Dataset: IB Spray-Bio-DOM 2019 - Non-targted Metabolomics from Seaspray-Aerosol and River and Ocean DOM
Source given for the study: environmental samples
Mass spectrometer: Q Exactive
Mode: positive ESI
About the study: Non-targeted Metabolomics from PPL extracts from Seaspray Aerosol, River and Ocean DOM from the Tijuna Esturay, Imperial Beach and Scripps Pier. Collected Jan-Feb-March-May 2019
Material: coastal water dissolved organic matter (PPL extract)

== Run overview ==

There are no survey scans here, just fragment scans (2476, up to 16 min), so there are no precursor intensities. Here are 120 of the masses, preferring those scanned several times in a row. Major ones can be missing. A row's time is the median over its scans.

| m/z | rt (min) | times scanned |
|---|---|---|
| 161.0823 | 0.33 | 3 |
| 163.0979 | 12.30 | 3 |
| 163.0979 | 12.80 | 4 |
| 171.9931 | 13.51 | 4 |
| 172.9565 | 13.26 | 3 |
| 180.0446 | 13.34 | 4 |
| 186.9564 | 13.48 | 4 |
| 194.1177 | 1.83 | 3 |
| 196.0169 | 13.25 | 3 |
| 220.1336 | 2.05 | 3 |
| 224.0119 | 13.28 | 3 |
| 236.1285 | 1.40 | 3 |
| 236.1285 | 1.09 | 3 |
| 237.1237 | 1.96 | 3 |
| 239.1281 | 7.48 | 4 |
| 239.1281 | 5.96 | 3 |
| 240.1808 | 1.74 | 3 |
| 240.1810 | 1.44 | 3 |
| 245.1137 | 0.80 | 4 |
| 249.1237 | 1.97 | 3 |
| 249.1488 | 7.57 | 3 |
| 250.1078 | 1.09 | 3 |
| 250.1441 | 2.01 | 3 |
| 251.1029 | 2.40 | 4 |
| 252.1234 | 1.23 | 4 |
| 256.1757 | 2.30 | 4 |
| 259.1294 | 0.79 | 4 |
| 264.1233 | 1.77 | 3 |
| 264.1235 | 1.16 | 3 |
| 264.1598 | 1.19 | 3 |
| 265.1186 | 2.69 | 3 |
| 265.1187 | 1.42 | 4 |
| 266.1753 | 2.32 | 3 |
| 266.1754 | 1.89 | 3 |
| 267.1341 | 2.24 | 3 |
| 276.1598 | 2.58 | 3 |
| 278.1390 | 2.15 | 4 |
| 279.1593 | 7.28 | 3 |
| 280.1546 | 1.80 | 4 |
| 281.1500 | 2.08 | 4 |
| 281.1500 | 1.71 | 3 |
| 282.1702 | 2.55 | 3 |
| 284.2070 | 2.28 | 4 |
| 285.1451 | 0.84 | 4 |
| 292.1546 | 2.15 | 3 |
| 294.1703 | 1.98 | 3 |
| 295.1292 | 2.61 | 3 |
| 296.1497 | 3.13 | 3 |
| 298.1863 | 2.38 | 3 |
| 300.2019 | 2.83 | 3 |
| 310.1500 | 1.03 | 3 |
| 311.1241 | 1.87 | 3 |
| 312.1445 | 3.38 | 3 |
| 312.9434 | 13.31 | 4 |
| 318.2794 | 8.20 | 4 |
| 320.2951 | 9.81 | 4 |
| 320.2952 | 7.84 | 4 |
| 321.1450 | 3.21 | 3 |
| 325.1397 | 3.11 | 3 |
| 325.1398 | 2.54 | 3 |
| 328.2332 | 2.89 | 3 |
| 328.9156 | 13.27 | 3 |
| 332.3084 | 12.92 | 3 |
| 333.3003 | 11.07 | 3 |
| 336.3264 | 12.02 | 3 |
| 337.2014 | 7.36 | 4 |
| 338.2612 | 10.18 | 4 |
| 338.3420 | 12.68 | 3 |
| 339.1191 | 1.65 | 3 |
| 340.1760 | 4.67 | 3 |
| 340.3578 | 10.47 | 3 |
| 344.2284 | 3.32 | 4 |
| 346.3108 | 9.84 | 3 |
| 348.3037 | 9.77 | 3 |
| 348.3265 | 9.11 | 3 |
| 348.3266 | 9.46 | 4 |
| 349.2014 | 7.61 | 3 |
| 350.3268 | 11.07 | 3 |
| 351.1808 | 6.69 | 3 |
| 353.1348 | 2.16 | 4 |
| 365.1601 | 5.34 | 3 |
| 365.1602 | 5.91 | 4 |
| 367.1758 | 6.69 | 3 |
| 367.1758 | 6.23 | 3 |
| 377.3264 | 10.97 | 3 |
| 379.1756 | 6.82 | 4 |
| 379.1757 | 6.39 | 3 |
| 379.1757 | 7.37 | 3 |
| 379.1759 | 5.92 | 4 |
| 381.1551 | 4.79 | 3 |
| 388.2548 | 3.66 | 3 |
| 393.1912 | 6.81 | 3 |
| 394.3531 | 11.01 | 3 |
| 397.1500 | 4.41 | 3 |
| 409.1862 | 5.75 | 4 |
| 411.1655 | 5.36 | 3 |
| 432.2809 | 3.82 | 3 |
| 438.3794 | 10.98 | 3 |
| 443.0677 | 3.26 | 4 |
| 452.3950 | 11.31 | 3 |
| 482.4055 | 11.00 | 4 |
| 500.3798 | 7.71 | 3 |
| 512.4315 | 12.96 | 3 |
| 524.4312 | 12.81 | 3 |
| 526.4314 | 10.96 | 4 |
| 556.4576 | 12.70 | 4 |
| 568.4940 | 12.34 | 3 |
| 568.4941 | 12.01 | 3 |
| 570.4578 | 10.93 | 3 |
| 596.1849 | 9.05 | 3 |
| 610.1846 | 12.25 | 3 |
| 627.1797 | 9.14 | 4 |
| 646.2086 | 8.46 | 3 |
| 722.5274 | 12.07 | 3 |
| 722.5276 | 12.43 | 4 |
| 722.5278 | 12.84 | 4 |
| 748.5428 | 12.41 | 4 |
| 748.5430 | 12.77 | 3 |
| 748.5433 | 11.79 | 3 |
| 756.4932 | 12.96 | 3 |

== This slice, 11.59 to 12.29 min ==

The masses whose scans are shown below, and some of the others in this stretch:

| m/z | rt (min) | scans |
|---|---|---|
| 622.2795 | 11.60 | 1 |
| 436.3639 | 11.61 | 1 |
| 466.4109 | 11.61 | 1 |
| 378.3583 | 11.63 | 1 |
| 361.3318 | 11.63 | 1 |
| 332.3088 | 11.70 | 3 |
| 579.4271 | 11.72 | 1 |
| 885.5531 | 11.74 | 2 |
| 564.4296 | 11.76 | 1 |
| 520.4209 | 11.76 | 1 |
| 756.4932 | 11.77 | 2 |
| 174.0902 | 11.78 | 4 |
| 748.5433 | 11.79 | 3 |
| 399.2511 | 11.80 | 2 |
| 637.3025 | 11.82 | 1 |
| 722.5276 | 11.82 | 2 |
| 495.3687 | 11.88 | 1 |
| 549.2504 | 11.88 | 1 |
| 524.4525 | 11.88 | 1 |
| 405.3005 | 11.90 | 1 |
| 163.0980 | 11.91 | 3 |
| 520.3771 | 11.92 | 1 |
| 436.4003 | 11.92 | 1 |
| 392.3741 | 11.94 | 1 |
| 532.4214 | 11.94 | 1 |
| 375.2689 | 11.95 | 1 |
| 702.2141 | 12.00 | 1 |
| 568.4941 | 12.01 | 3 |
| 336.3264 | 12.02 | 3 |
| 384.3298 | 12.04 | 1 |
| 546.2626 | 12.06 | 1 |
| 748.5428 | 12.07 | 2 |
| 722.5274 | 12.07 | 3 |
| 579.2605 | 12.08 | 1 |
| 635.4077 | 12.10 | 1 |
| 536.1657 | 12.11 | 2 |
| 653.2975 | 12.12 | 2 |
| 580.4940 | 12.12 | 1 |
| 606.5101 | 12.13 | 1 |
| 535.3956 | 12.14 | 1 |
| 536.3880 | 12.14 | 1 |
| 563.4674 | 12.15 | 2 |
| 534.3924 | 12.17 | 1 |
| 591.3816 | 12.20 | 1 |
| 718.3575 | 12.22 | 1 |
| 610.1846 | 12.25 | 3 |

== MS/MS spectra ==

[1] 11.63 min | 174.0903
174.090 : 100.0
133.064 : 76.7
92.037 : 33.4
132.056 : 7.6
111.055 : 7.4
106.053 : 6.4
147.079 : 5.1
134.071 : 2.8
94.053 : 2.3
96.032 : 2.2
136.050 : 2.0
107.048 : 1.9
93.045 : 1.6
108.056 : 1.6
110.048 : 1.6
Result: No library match. No formula scored well. Small ions: 132.056 C7H6N3+.

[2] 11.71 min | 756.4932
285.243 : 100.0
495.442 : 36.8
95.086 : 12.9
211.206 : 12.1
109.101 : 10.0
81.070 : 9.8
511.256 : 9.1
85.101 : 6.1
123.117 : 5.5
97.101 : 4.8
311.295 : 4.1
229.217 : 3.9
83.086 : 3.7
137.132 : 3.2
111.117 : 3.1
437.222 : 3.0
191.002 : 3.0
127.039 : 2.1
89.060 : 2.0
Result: Level 3: SQDG 14:0_14:0 | C37H70O12S | [M+NH4]+.
Peaks: 81.070 C6H9+ | 85.101 C6H13+ | 95.086 C7H11+ | 97.101 C7H13+ | 109.101 C8H13+ | 123.117 C9H15+ | 211.206 C14H27O+ | 285.243 C17H33O3+ | 311.295 C20H39O2+ | 495.442 C31H59O4+ | 511.256 C23H43O10S+

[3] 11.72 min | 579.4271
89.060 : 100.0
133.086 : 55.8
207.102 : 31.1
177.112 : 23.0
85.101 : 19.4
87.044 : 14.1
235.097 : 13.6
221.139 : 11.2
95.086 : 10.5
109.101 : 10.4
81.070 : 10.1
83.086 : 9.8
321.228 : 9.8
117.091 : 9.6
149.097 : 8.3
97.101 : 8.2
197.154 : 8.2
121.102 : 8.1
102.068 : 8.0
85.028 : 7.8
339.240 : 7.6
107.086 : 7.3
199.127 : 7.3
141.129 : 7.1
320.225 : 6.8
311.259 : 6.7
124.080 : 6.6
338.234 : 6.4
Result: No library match. Ranked ion formulas (unconfirmed): C34H59O7+ 0.58. The first would be C34H58O7 as [M+H]+. If C34H59O7+: assigned ions: 321.228 C16H33O6+, 311.259 C19H35O3+, 235.097 C13H15O4+, 207.102 C12H15O3+, 197.154 C12H21O2+, 149.097 C10H13O+, 141.129 C9H17O+, 121.102 C9H13+, 117.091 C6H13O2+, 109.101 C8H13+, 107.086 C8H11+, 97.101 C7H13+, 95.086 C7H11+, 87.044 C4H7O2+, 85.101 C6H13+, 85.028 C4H5O2+, 83.086 C6H11+, 81.070 C6H9+.

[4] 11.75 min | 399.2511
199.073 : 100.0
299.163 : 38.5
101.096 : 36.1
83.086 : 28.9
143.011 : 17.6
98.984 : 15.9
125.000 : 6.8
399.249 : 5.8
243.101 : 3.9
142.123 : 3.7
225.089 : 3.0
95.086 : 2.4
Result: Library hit: Tri(butoxyethyl)phosphate; C18H39O7P; [M+H]+; O(CCOCCCC)P(=O)(OCCOCCCC)OCCOCCCC.
Peaks: 83.086 C6H11+ | 98.984 H4O4P+ | 101.096 C6H13O+ (piece *CCOCCCC) | 125.000 C2H6O4P+ | 143.011 C2H8O5P+ | 199.073 C6H16O5P+ | 225.089 C8H18O5P+ | 299.163 C12H28O6P+ (piece *OP(=O)(OCCOCCCC)OCCOCCCC) | 399.249 C18H40O7P+ (precursor)

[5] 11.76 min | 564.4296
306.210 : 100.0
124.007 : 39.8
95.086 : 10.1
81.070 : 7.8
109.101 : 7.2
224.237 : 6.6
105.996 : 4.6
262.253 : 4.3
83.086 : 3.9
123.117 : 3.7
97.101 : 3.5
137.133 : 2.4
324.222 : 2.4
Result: The ion is C30H62NO6S+. Confidence 1.00.
Peaks: 81.070 C6H9+ | 95.086 C7H11+ | 105.996 C2H4NO2S+ | 109.101 C8H13+ | 124.007 C2H6NO3S+ | 224.237 C15H30N+ | 262.253 C18H32N+ | 306.210 C15H32NO3S+

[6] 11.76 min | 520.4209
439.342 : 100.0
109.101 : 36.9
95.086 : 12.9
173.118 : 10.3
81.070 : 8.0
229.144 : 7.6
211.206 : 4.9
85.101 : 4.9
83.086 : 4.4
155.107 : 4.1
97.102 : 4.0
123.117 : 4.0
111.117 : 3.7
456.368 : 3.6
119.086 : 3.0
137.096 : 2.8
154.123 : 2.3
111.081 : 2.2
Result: Likely formula C28H54O7 ([M+NH4]+, ion C28H58NO7+). Confidence 0.97.
Peaks: 81.070 C6H9+ | 83.086 C6H11+ | 85.101 C6H13+ | 95.086 C7H11+ | 109.101 C8H13+ | 155.107 C9H15O2+ | 173.118 C9H17O3+ | 211.206 C14H27O+ | 229.144 C12H21O4+ | 439.342 C26H47O5+

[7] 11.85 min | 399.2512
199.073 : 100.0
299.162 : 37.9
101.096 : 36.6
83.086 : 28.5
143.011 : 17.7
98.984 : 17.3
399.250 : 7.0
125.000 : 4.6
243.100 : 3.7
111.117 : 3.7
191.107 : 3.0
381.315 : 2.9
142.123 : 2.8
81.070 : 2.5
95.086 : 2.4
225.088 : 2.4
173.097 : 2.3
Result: C18H39O7P, [M+H]+: Tri(butoxyethyl)phosphate or an isomer (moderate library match). CCCCOCCOP(=O)(OCCOCCCC)OCCOCCCC.
Peaks: 83.086 C6H11+ | 98.984 H4O4P+ | 101.096 C6H13O+ | 125.000 C2H6O4P+ | 143.011 C2H8O5P+ | 199.073 C6H16O5P+ | 225.088 C8H18O5P+ | 243.100 C8H20O6P+ | 299.162 C12H28O6P+ | 399.250 C18H40O7P+ (precursor)

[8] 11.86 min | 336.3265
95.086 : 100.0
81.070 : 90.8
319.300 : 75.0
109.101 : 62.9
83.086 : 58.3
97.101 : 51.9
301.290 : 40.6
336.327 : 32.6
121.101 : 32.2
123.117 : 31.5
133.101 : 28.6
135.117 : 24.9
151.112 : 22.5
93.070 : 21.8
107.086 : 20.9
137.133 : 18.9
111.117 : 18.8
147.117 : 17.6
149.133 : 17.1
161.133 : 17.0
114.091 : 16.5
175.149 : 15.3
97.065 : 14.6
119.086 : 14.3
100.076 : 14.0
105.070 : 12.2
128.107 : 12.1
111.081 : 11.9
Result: Likely formula C22H41NO ([M+H]+, ion C22H42NO+). Confidence 0.95.
Peaks: 81.070 C6H9+ | 83.086 C6H11+ | 93.070 C7H9+ | 95.086 C7H11+ | 97.065 C6H9O+ | 97.101 C7H13+ | 100.076 C5H10NO+ | 105.070 C8H9+ | 107.086 C8H11+ | 109.101 C8H13+ | 111.081 C7H11O+ | 111.117 C8H15+ | 114.091 C6H12NO+ | 119.086 C9H11+ | 121.101 C9H13+ | 123.117 C9H15+ | 128.107 C7H14NO+ | 133.101 C10H13+ | 135.117 C10H15+ | 137.133 C10H17+ | 147.117 C11H15+ | 149.133 C11H17+ | 151.112 C10H15O+ | 161.133 C12H17+ | 175.149 C13H19+ | 301.290 C22H37+ | 319.300 C22H39O+ | 336.327 C22H42NO+ (precursor)

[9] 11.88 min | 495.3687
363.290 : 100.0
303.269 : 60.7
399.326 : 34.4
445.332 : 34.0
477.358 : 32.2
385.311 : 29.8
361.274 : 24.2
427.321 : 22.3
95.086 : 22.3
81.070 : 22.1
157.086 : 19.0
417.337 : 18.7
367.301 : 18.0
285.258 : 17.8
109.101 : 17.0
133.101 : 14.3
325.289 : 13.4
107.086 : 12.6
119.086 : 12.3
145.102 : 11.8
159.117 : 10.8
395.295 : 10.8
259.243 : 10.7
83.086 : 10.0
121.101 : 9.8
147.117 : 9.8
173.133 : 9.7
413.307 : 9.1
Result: Likely formula C29H50O6 ([M+H]+, ion C29H51O6+). Confidence 0.95.
Peaks: 81.070 C6H9+ | 83.086 C6H11+ | 95.086 C7H11+ | 107.086 C8H11+ | 109.101 C8H13+ | 119.086 C9H11+ | 121.101 C9H13+ | 133.101 C10H13+ | 145.102 C11H13+ | 147.117 C11H15+ | 157.086 C8H13O3+ | 159.117 C12H15+ | 173.133 C13H17+ | 259.243 C19H31+ | 285.258 C21H33+ | 303.269 C21H35O+ | 361.274 C23H37O3+ | 363.290 C23H39O3+ | 367.301 C26H39O+ | 385.311 C26H41O2+ | 395.295 C27H39O2+ | 399.326 C27H43O2+ | 417.337 C27H45O3+ | 427.321 C28H43O3+ | 445.332 C28H45O4+ | 477.358 C29H49O5+

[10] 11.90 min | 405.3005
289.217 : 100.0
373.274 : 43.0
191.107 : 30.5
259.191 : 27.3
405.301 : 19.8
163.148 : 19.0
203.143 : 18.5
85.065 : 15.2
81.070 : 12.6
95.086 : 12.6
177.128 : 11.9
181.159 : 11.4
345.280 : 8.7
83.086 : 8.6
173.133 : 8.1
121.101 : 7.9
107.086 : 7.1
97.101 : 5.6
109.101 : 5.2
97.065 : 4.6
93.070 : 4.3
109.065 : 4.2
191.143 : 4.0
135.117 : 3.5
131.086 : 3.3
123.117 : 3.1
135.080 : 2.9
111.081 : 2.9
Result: The ion is C25H41O4+. Confidence 0.97.
Peaks: 81.070 C6H9+ | 83.086 C6H11+ | 85.065 C5H9O+ | 93.070 C7H9+ | 95.086 C7H11+ | 97.065 C6H9O+ | 97.101 C7H13+ | 107.086 C8H11+ | 109.065 C7H9O+ | 109.101 C8H13+ | 121.101 C9H13+ | 163.148 C12H19+ | 173.133 C13H17+ | 177.128 C12H17O+ | 181.159 C12H21O+ | 191.107 C12H15O2+ | 203.143 C14H19O+ | 259.191 C14H27O4+ | 289.217 C19H29O2+ | 345.280 C23H37O2+ | 373.274 C24H37O3+ | 405.301 C25H41O4+ (precursor)

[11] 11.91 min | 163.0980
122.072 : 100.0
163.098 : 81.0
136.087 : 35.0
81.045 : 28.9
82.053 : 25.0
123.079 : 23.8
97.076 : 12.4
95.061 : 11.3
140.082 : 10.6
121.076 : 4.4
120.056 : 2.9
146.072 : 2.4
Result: The ion is C8H11N4+. Confidence 1.00.
Peaks: 81.045 C4H5N2+ | 95.061 C5H7N2+ | 97.076 C5H9N2+ | 121.076 C7H9N2+ | 122.072 C6H8N3+ | 123.079 C6H9N3+• | 136.087 C7H10N3+ | 163.098 C8H11N4+ (precursor)

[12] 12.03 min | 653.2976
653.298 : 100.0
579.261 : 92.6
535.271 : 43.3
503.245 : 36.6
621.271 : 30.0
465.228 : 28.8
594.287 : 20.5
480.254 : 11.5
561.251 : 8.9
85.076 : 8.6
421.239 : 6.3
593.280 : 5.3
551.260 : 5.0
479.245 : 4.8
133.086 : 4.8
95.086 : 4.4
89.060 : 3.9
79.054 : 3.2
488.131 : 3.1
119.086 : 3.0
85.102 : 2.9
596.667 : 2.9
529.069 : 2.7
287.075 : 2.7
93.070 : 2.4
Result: Likely formula C37H40N4O7 ([M+H]+, ion C37H41N4O7+). Confidence 0.95. Likely class: Tetrapyrroles and derivatives.
Peaks: 85.076 C4H9N2+ | 95.086 C7H11+ | 479.245 C30H31N4O2+ | 480.254 C32H34NO3+ | 561.251 C34H33N4O4+ | 579.261 C34H35N4O5+ | 621.271 C36H37N4O6+ | 653.298 C37H41N4O7+ (precursor)
Possible structures for C37H40N4O7 [M+H]+ (probability): C=Cc1c(C)c2cc3nc(c4c5nc(cc6[nH]c(cc1[nH]2)c(C)c6CC)C(C)=C5C(=O)OC4(OC)C(=O)OC)C(CCC(=O)OC)C3C (0.30) | C=Cc1c2[nH]c(c1C)C=C1N=C(C(=C(O)C(=O)OC)C3=NC(=CC4=NC(=C2)C(C)=C4CC)C(C)=C3C(=O)OC)C(CCC(=O)OC)C1C (0.24) | CCC1=C(C=O)c2cc3[nH]c(cc4nc(c5c6[nH]c(cc1n2)c(C)c6C(=O)C5(OC)C(=O)OC)C(CCC(=O)OC)C4C)c(C)c3CC (in silico) (0.03) | none of these (0.43)

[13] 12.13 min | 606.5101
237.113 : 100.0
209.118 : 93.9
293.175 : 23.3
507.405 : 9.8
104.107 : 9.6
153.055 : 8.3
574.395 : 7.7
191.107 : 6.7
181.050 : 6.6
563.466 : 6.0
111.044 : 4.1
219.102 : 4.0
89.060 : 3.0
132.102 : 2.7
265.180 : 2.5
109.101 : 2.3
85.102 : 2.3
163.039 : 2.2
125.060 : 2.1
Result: Best ion formula, uncertain: C37H68NO5+. Confidence 0.75.
Peaks: 111.044 C6H7O2+ | 153.055 C8H9O3+ | 181.050 C9H9O4+ | 191.107 C12H15O2+ | 209.118 C12H17O3+ | 237.113 C13H17O4+ | 293.175 C17H25O4+ | 507.405 C31H55O5+ | 563.466 C35H63O5+

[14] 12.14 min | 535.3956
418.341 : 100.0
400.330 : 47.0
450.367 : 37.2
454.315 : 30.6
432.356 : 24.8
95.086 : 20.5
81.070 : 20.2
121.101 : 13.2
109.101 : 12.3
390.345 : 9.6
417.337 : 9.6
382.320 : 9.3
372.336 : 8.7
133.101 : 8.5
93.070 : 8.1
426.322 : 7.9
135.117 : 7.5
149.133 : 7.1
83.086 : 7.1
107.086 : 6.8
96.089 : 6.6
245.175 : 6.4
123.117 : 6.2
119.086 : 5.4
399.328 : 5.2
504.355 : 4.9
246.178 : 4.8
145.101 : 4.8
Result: Best ion formula, uncertain: C29H57ClNO5+. What was isolated is the M+1 isotope of that ion.

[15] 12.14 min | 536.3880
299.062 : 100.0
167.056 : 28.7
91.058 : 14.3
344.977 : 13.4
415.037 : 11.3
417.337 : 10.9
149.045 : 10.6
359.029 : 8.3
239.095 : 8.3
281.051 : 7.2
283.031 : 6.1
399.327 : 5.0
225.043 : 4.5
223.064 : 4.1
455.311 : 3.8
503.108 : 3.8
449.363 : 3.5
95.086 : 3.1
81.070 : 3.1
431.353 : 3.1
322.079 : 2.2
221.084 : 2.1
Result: Reads as siloxane background ion. Confidence 0.95.

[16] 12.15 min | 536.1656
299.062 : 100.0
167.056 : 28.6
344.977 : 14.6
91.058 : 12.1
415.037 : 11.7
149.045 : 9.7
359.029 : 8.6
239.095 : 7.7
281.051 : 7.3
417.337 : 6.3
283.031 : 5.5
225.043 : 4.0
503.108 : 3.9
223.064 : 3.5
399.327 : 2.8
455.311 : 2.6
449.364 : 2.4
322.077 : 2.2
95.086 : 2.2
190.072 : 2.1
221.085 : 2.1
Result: Reads as siloxane background ion. Confidence 0.95.

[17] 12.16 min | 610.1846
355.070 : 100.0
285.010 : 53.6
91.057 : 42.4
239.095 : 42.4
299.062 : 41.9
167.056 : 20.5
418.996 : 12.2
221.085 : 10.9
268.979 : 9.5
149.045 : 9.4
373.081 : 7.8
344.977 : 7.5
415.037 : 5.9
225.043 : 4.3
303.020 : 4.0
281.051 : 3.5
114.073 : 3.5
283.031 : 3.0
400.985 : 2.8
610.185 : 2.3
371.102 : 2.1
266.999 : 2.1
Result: Reads as siloxane background ion. Confidence 0.95.

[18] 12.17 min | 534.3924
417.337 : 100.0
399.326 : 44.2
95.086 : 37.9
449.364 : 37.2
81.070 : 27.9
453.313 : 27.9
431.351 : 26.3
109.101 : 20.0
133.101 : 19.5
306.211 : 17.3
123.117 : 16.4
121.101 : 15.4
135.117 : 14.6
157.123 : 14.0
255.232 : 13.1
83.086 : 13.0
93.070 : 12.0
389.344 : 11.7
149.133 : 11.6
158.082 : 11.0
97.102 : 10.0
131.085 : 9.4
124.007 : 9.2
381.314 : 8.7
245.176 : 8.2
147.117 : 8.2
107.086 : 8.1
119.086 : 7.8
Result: Best ion formula, uncertain: C29H57ClNO5+. Confidence 0.75.
Peaks: 81.070 C6H9+ | 83.086 C6H11+ | 93.070 C7H9+ | 95.086 C7H11+ | 97.102 C7H13+ | 107.086 C8H11+ | 109.101 C8H13+ | 119.086 C9H11+ | 121.101 C9H13+ | 123.117 C9H15+ | 131.085 C10H11+ | 133.101 C10H13+ | 135.117 C10H15+ | 147.117 C11H15+ | 149.133 C11H17+ | 157.123 C9H17O2+ | 158.082 C7H12NO3+ | 255.232 C16H31O2+ | 453.313 C27H46ClO3+

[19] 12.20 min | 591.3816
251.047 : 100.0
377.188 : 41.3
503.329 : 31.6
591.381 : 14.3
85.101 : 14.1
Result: Level 4: C34H55O6P | [M+H]+.
Peaks: 85.101 C6H13+ | 251.047 C12H12O4P+ | 377.188 C21H30O4P+ | 503.329 C30H48O4P+ | 591.381 C34H56O6P+ (precursor)

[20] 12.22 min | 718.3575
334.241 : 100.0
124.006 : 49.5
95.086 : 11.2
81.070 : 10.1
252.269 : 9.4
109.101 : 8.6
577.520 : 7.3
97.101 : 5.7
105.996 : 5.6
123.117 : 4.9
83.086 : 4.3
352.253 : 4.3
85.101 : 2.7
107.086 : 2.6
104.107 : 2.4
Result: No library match. No formula scored well. Small ions: 109.101 C8H13+, 97.101 C7H13+, 95.086 C7H11+, 81.070 C6H9+.

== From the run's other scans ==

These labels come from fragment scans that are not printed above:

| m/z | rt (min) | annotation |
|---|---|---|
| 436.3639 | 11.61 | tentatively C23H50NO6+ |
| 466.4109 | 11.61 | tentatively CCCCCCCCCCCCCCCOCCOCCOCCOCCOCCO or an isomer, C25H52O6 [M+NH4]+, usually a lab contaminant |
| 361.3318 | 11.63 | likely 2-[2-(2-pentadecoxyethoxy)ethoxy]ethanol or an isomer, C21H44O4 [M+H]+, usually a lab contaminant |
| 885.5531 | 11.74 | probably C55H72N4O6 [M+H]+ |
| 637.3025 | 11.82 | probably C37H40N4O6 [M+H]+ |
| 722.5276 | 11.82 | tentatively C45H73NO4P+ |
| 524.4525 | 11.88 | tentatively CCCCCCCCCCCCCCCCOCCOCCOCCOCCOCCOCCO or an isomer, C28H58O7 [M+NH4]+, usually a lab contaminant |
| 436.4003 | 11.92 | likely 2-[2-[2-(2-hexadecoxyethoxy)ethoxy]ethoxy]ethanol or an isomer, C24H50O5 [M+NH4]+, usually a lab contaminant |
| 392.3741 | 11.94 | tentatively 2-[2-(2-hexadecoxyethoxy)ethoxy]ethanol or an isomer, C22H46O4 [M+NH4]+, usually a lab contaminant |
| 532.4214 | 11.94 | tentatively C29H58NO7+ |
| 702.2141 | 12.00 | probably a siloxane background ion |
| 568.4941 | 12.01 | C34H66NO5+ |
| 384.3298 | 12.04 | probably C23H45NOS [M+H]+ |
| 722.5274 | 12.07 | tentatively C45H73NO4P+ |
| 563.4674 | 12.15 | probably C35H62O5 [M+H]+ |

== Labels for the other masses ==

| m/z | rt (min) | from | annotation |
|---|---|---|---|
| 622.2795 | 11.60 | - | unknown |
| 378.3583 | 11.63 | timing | probably [M+NH4]+ of the molecule that gives 361.3318 (likely 2-[2-(2-pentadecoxyethoxy)ethoxy]ethanol or an isomer), usually a lab contaminant |
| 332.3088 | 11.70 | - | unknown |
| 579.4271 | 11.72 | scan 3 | unknown |
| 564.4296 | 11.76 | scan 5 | C30H62NO6S+ |
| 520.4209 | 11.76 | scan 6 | probably C28H54O7 [M+NH4]+ |
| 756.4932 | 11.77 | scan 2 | SQDG 14:0_14:0, C37H70O12S [M+NH4]+ |
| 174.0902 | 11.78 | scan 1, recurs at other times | unknown (perhaps background, or a peak's tail) |
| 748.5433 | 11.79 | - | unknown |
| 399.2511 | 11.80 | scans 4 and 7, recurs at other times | putatively Tri(butoxyethyl)phosphate, C18H39O7P [M+H]+, usually a lab contaminant (perhaps background, or a peak's tail) |
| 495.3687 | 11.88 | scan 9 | probably C29H50O6 [M+H]+ |
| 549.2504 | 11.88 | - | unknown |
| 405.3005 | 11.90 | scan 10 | C25H41O4+ |
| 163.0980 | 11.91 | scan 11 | C8H11N4+ |
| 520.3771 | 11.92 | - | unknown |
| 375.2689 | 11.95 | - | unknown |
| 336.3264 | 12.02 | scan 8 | probably C22H41NO [M+H]+ |
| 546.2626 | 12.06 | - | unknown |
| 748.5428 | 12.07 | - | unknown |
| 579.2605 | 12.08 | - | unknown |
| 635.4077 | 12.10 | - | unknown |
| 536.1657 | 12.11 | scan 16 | probably a siloxane background ion |
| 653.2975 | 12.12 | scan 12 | probably C37H40N4O7 [M+H]+ |
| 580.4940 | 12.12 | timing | probably [M+NH4]+ of the molecule that gives 563.4674 (C35H62O5) |
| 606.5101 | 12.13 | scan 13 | tentatively C37H68NO5+ |
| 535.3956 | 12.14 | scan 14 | perhaps an isotope peak of C29H57ClNO5+ |
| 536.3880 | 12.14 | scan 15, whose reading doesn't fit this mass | unknown |
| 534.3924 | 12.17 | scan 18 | tentatively C29H57ClNO5+ |
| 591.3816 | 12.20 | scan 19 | probably C34H55O6P [M+H]+ |
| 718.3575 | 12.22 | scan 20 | unknown |
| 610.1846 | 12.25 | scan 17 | probably a siloxane background ion |

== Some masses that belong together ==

- At 11.63 min, 2 masses probably come from one molecule, likely 2-[2-(2-pentadecoxyethoxy)ethoxy]ethanol or an isomer (C21H44O4), usually a lab contaminant: 361.3318 [M+H]+ and 378.3583 [M+NH4]+.
- At 12.15 min, 2 masses probably come from one molecule, C35H62O5: 563.4674 [M+H]+ and 580.4940 [M+NH4]+.